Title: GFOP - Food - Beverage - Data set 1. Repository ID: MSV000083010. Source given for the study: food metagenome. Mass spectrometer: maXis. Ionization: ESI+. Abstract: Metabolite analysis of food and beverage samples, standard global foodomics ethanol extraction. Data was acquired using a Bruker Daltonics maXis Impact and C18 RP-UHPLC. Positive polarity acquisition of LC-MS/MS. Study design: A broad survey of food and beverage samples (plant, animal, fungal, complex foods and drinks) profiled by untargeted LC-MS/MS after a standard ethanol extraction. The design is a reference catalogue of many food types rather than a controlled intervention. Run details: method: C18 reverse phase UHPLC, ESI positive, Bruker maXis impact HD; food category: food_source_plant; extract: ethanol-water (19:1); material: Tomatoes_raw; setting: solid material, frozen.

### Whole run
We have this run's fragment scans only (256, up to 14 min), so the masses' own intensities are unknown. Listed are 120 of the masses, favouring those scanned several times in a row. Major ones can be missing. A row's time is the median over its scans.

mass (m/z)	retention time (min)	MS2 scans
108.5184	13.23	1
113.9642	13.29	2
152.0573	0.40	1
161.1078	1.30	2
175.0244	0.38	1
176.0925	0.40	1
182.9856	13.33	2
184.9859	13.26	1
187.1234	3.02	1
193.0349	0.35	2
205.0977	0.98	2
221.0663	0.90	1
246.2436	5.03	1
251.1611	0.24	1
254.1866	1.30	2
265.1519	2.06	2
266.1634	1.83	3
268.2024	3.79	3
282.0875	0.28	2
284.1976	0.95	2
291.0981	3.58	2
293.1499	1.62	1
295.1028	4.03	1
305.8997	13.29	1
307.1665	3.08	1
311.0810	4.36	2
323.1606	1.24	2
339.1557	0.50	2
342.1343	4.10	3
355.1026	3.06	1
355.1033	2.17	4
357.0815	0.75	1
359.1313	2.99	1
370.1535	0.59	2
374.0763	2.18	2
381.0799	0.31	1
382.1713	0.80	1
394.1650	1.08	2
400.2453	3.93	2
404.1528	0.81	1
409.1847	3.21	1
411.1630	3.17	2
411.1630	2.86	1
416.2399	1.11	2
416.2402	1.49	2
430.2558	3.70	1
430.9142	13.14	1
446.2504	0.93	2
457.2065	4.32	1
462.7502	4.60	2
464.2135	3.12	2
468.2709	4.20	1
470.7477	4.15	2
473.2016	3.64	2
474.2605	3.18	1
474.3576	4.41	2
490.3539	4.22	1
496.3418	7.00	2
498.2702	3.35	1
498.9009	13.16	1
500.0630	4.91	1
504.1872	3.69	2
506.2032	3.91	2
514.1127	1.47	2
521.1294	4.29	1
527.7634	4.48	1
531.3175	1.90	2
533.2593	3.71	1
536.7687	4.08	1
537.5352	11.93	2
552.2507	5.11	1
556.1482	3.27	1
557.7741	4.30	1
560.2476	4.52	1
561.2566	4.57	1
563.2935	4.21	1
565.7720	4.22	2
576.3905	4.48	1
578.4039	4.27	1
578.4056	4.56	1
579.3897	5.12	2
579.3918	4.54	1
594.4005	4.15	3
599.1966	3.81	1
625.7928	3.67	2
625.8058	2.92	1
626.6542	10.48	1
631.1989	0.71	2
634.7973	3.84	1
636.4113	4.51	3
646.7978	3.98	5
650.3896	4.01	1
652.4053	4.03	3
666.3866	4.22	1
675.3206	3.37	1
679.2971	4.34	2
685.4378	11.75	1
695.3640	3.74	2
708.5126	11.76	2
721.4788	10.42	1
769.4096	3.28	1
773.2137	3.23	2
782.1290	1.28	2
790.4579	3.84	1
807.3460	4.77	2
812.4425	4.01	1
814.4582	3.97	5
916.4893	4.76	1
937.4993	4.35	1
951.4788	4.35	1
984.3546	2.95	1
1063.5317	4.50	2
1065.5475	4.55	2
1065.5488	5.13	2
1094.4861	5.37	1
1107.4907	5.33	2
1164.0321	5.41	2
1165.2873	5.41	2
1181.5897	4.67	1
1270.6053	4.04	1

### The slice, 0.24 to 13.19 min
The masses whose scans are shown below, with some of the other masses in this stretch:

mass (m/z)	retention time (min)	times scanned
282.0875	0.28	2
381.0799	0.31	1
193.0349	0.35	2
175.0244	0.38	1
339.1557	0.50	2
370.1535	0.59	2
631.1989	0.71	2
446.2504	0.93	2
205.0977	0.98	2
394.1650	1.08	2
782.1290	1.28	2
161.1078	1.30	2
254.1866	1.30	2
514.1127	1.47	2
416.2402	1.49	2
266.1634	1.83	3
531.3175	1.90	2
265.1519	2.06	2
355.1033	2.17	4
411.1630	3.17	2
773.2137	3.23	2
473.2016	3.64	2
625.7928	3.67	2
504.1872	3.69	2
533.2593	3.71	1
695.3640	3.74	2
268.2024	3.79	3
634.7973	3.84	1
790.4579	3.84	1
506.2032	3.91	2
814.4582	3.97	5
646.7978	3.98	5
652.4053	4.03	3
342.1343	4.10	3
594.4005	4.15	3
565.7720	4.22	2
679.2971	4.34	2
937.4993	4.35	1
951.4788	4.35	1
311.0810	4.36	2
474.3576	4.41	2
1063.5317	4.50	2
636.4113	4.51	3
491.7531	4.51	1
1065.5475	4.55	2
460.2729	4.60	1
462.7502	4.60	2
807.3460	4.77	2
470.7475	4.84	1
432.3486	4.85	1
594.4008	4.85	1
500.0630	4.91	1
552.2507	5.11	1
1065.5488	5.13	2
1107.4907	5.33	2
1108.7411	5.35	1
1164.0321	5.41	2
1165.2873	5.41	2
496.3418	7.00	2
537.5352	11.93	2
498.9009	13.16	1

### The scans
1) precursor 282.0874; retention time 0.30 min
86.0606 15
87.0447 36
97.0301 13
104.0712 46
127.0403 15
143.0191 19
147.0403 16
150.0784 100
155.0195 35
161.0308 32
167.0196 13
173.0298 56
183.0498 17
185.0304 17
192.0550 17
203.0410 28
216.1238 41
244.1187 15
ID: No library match. Formula: undetermined. Small ions: 104.0712 C4H10NO2+, 87.0447 C4H7O2+, 86.0606 C4H8NO+.

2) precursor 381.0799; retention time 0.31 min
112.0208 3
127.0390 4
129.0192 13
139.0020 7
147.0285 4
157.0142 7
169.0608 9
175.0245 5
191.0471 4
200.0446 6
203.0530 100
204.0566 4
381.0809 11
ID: The ion is C15H18NaO10+. This scan alone may not settle the call. Estimated probability 0.91.
Fragment ions: 381.0809 = C15H18NaO10+ (precursor); 203.0530 = C6H12NaO6+; 175.0245 = C6H7O6+; 157.0142 = C6H5O5+; 129.0192 = C5H5O4+

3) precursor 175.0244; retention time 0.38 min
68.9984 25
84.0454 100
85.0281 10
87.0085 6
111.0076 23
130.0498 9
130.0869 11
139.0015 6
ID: The ion is C6H7O6+. Much of the strong signal is not assigned to this ion.

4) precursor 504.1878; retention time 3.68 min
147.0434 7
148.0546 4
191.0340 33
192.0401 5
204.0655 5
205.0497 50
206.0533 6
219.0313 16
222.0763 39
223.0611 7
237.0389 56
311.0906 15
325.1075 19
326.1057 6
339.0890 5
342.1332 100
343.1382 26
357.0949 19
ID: Ion C25H30NO10+, likely [M+H]+ of C25H29NO10; structure open. Estimated probability 0.84.
Fragment ions: 342.1332 = C19H20NO5+; 339.0890 = C19H15O6+; 325.1075 = C19H17O5+; 311.0906 = C18H15O5+; 237.0389 = C11H9O6+; 223.0611 = C11H11O5+; 222.0763 = C11H12NO4+; 205.0497 = C11H9O4+; 204.0655 = C11H10NO3+; 191.0340 = C10H7O4+

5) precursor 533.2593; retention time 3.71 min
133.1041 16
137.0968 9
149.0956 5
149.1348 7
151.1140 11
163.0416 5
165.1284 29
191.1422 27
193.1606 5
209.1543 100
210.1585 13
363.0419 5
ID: Ion C25H41O12+, likely [M+H]+ of C25H40O12; structure open. Estimated probability 0.89. Likely class: Fatty Acyls. This scan alone may not settle the call.
Fragment ions: 209.1543 = C13H21O2+; 165.1284 = C11H17O+; 137.0968 = C9H13O+

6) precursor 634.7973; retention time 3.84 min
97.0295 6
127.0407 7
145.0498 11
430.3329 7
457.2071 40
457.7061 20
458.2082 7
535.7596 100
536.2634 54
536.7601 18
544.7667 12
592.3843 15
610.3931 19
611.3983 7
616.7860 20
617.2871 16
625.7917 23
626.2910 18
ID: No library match. Formula: undetermined. Losses from the precursor: H2O to 616.7860. Small ions: 97.0295 C5H5O2+.

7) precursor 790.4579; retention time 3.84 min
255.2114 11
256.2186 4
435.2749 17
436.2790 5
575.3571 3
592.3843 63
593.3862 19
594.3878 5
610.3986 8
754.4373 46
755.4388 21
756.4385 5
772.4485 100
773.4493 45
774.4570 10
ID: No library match. Formula: undetermined. Losses from the precursor: H2O to 772.4485, 2 H2O to 754.4373.

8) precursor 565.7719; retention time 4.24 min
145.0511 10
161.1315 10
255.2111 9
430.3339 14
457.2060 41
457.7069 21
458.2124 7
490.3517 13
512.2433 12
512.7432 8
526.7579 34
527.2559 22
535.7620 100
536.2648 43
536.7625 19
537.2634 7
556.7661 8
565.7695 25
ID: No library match. Formula: undetermined. Losses from the precursor: CH2O to 535.7620.

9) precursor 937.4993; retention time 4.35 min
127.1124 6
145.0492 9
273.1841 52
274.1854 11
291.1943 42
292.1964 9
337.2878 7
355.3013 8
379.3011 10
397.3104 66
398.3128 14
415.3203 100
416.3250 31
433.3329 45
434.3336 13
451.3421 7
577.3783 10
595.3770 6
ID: [M+H]+ of C45H76O20; a weak lead is Macrostemonoside J, CC(CCC1(O)OC2CC3C4CCC5CC(OC6OC(CO)C(O)C(O)C6OC6OC(CO)C(O)C(O)C6O)C(O)CC5(C)C4CCC3(C)C2C1C)COC1OC(CO)C(O)C(O)C1O or something close to it. Estimated probability 0.55. Likely class: Steroids and steroid derivatives.
Fragment ions: 577.3783 = C33H53O8+; 451.3421 = C27H47O5+; 433.3329 = C27H45O4+; 415.3203 = C27H43O3+; 397.3104 = C27H41O2+; 379.3011 = C27H39O+; 355.3013 = C25H39O+; 145.0492 = C6H9O4+; 127.1124 = C8H15O+

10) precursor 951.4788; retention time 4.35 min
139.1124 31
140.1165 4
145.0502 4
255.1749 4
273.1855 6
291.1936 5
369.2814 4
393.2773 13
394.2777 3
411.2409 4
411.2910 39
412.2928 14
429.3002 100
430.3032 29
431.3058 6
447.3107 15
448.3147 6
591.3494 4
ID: Ion C45H75O21+, likely [M+H]+ of C45H74O21; structure open. Estimated probability 0.80. Likely class: Steroids and steroid derivatives.
Fragment ions: 447.3107 = C27H43O5+; 429.3002 = C27H41O4+; 411.2910 = C27H39O3+; 273.1855 = C18H25O2+; 139.1124 = C9H15O+

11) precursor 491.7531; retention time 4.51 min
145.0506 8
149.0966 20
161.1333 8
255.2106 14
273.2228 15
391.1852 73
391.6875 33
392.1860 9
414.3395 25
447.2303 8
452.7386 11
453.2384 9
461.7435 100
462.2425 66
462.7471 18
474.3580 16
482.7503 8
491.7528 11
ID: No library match. Formula: undetermined. Losses from the precursor: CH2O to 461.7435. Small ions: 161.1333 C12H17+.

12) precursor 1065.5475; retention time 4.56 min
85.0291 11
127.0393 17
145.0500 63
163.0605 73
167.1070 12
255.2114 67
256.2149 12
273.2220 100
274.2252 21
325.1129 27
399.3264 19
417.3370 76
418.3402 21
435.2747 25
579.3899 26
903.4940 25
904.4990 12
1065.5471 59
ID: Tentative composition C51H83O23+. Estimated probability 0.87. Likely class: Steroids and steroid derivatives. The selected precursor is its M+2 isotope peak.

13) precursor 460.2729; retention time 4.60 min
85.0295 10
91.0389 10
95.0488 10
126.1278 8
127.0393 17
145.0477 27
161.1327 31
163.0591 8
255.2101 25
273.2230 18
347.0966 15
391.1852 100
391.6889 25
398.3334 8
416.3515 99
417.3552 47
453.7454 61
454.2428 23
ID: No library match. Formula: undetermined. Small ions: 161.1327 C12H17+, 126.1278 C8H16N+, 91.0389 C3H7O3+, 85.0295 C4H5O2+.

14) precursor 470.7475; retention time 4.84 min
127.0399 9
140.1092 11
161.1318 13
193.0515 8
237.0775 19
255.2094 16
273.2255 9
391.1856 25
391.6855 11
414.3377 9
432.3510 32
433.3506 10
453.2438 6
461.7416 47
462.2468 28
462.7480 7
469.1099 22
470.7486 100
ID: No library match. Formula: undetermined. Small ions: 127.0399 C6H7O3+.

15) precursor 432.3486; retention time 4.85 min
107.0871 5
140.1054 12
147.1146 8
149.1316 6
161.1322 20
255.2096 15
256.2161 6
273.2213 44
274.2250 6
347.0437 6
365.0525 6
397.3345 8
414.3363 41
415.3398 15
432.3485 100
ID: Tentative composition C27H46NO3+. The call may need more than this one scan. Estimated probability 0.71.
Fragment ions: 432.3485 = C27H46NO3+ (precursor); 414.3363 = C27H44NO2+; 397.3345 = C27H43NO+•; 273.2213 = C19H29O+; 161.1322 = C12H17+

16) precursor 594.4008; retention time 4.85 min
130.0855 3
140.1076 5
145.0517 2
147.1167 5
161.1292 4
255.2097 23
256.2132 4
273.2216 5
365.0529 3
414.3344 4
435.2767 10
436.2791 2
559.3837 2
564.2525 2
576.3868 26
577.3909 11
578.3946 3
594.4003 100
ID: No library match. Formula: undetermined. Small ions: 161.1292 C7H17N2O2+, 147.1167 C11H15+, 140.1076 C8H14NO+.

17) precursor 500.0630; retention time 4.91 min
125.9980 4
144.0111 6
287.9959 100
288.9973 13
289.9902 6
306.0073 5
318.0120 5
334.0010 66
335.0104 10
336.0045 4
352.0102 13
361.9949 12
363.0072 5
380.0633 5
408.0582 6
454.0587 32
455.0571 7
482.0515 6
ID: Tentative composition C23H18NO10S+. Estimated probability 0.61.
Fragment ions: 454.0587 = C22H16NO8S+; 380.0633 = C16H14NO10+; 335.0104 = C14H9NO7S+•; 306.0073 = C13H8NO6S+; 144.0111 = C5H6NO2S+

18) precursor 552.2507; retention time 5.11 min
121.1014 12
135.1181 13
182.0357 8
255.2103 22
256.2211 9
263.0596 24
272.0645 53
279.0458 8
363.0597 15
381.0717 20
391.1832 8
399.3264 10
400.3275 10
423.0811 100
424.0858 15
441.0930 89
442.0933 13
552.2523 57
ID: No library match. Formula: undetermined. Small ions: 135.1181 C10H15+, 121.1014 C9H13+.

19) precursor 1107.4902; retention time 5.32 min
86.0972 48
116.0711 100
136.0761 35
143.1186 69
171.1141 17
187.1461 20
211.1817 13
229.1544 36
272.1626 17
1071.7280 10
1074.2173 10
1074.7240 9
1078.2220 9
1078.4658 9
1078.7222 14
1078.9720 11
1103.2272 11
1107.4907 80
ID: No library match. Formula: undetermined. Small ions: 143.1186 C7H15N2O+, 136.0761 C8H10NO+, 116.0711 C5H10NO2+, 86.0972 C5H12N+.

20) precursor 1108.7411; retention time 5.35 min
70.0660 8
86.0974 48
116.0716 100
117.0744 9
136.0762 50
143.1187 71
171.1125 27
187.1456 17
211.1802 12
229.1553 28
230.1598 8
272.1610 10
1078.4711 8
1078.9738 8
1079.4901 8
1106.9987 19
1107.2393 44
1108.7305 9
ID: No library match. Formula: undetermined. Small ions: 143.1187 C7H15N2O+, 136.0762 C8H10NO+, 116.0716 C5H10NO2+, 86.0974 C5H12N+, 70.0660 C4H8N+.

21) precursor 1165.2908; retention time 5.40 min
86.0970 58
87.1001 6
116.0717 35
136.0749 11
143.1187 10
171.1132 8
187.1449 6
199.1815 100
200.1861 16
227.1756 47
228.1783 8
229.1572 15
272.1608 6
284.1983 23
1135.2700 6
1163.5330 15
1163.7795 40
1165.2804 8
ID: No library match. Formula: undetermined. Small ions: 143.1187 C7H15N2O+, 116.0717 C5H10NO2+, 86.0970 C5H12N+.

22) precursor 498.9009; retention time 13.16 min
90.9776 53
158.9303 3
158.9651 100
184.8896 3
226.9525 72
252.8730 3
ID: Reads as salt cluster ion. Estimated probability 0.96.

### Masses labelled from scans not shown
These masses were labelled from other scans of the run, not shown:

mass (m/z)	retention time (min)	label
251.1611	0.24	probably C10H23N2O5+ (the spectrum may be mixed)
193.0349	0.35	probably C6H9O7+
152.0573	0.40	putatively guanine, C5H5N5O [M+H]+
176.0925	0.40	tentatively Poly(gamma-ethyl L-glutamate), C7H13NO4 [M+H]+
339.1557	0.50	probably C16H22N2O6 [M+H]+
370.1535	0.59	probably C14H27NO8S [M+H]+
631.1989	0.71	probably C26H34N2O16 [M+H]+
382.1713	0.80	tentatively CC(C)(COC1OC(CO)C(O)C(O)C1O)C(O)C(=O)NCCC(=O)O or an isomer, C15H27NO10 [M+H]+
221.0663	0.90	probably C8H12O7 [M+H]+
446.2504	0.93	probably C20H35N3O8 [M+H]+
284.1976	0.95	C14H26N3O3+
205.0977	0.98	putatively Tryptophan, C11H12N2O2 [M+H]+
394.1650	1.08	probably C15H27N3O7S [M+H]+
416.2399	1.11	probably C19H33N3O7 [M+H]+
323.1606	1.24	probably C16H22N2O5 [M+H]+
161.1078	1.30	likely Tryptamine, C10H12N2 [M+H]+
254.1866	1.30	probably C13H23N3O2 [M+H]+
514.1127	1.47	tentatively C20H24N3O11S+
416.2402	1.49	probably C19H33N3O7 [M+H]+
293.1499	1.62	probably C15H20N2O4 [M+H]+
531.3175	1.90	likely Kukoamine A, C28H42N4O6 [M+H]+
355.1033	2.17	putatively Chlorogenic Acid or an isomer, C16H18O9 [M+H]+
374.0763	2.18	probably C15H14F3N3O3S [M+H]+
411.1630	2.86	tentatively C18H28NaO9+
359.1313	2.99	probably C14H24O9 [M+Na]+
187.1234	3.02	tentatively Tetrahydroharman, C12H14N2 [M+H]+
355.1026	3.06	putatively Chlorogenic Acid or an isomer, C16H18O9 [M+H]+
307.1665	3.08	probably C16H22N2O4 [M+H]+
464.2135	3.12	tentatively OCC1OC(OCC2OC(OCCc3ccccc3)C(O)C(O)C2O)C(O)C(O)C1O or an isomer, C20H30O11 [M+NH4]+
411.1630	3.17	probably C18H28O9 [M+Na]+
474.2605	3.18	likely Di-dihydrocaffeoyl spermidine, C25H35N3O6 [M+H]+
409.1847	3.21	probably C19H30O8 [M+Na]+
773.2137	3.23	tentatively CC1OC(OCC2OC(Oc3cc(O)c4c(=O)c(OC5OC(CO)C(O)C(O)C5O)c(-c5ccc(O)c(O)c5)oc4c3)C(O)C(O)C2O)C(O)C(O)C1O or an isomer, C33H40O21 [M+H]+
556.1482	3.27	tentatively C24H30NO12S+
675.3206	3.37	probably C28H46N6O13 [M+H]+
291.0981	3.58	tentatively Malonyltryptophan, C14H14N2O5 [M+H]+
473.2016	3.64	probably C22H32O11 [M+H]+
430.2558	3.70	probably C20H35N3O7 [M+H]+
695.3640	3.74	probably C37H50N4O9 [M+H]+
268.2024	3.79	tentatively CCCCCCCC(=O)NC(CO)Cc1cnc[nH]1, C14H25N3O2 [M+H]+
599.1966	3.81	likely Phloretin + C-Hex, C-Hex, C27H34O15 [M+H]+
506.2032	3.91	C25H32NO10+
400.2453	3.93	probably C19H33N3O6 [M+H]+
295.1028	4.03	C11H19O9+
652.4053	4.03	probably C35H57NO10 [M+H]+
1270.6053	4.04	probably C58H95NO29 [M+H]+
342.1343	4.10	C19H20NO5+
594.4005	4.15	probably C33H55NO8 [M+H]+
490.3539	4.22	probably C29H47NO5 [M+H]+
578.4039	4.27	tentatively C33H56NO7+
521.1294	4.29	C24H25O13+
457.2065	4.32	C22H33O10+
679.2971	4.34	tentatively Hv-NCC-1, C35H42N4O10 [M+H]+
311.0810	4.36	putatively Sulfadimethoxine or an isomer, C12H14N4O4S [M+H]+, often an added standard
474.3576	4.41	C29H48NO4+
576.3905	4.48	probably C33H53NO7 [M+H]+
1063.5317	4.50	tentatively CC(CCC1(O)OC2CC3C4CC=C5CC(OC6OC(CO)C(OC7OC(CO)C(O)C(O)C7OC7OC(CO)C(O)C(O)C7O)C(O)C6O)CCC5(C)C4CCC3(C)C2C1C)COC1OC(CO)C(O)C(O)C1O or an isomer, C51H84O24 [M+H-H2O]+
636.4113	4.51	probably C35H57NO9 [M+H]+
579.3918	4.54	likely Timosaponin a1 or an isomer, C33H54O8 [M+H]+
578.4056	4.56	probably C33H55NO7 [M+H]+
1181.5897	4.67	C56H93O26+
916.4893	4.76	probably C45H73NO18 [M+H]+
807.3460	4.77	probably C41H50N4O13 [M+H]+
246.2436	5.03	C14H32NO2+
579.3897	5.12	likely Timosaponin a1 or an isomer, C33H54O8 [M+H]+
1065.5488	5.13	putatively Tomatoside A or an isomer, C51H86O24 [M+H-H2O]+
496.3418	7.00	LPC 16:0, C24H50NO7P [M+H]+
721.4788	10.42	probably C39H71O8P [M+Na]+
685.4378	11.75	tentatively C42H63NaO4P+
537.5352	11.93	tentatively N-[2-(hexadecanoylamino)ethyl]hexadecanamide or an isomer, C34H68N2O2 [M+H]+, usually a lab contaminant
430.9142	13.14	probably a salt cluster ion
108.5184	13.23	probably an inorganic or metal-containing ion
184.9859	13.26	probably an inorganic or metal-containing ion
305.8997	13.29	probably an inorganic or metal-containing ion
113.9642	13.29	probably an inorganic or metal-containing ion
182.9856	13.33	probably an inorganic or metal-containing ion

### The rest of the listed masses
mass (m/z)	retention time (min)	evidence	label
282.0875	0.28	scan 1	unknown
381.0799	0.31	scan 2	probably C15H18NaO10+
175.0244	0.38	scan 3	probably C6H7O6+ (the spectrum may be mixed)
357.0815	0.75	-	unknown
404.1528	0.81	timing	probably [M+Na]+ of the molecule that gives 382.1713 (C15H27NO10)
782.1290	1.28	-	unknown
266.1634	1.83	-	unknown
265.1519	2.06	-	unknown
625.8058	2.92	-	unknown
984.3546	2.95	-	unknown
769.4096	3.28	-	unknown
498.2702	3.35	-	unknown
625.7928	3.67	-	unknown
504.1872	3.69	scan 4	probably C25H29NO10 [M+H]+
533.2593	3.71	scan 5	probably C25H40O12 [M+H]+
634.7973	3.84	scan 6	unknown
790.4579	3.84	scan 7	unknown
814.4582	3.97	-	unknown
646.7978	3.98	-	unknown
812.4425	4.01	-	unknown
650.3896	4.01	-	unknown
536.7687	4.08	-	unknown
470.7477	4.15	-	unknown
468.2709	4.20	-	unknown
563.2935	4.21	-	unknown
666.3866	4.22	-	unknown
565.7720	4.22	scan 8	unknown
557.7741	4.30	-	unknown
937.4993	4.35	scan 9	tentatively Macrostemonoside J or an isomer, C45H76O20 [M+H]+
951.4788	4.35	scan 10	probably C45H74O21 [M+H]+
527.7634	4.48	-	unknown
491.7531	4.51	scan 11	unknown
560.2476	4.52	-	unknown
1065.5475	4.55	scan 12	perhaps an isotope peak of C51H83O23+
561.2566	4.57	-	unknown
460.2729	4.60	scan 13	unknown
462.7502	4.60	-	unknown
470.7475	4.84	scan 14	unknown
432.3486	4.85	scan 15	tentatively C27H46NO3+
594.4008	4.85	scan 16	unknown
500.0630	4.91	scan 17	tentatively C23H18NO10S+
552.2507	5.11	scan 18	unknown
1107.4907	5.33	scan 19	unknown
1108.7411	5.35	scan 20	unknown
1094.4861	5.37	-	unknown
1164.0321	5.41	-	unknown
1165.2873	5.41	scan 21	unknown
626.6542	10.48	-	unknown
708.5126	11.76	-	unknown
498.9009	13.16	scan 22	probably a salt cluster ion

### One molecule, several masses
- At 0.80 min, 2 masses probably come from one molecule, tentatively CC(C)(COC1OC(CO)C(O)C(O)C1O)C(O)C(=O)NCCC(=O)O or an isomer (C15H27NO10): 382.1713 [M+H]+ and 404.1528 [M+Na]+.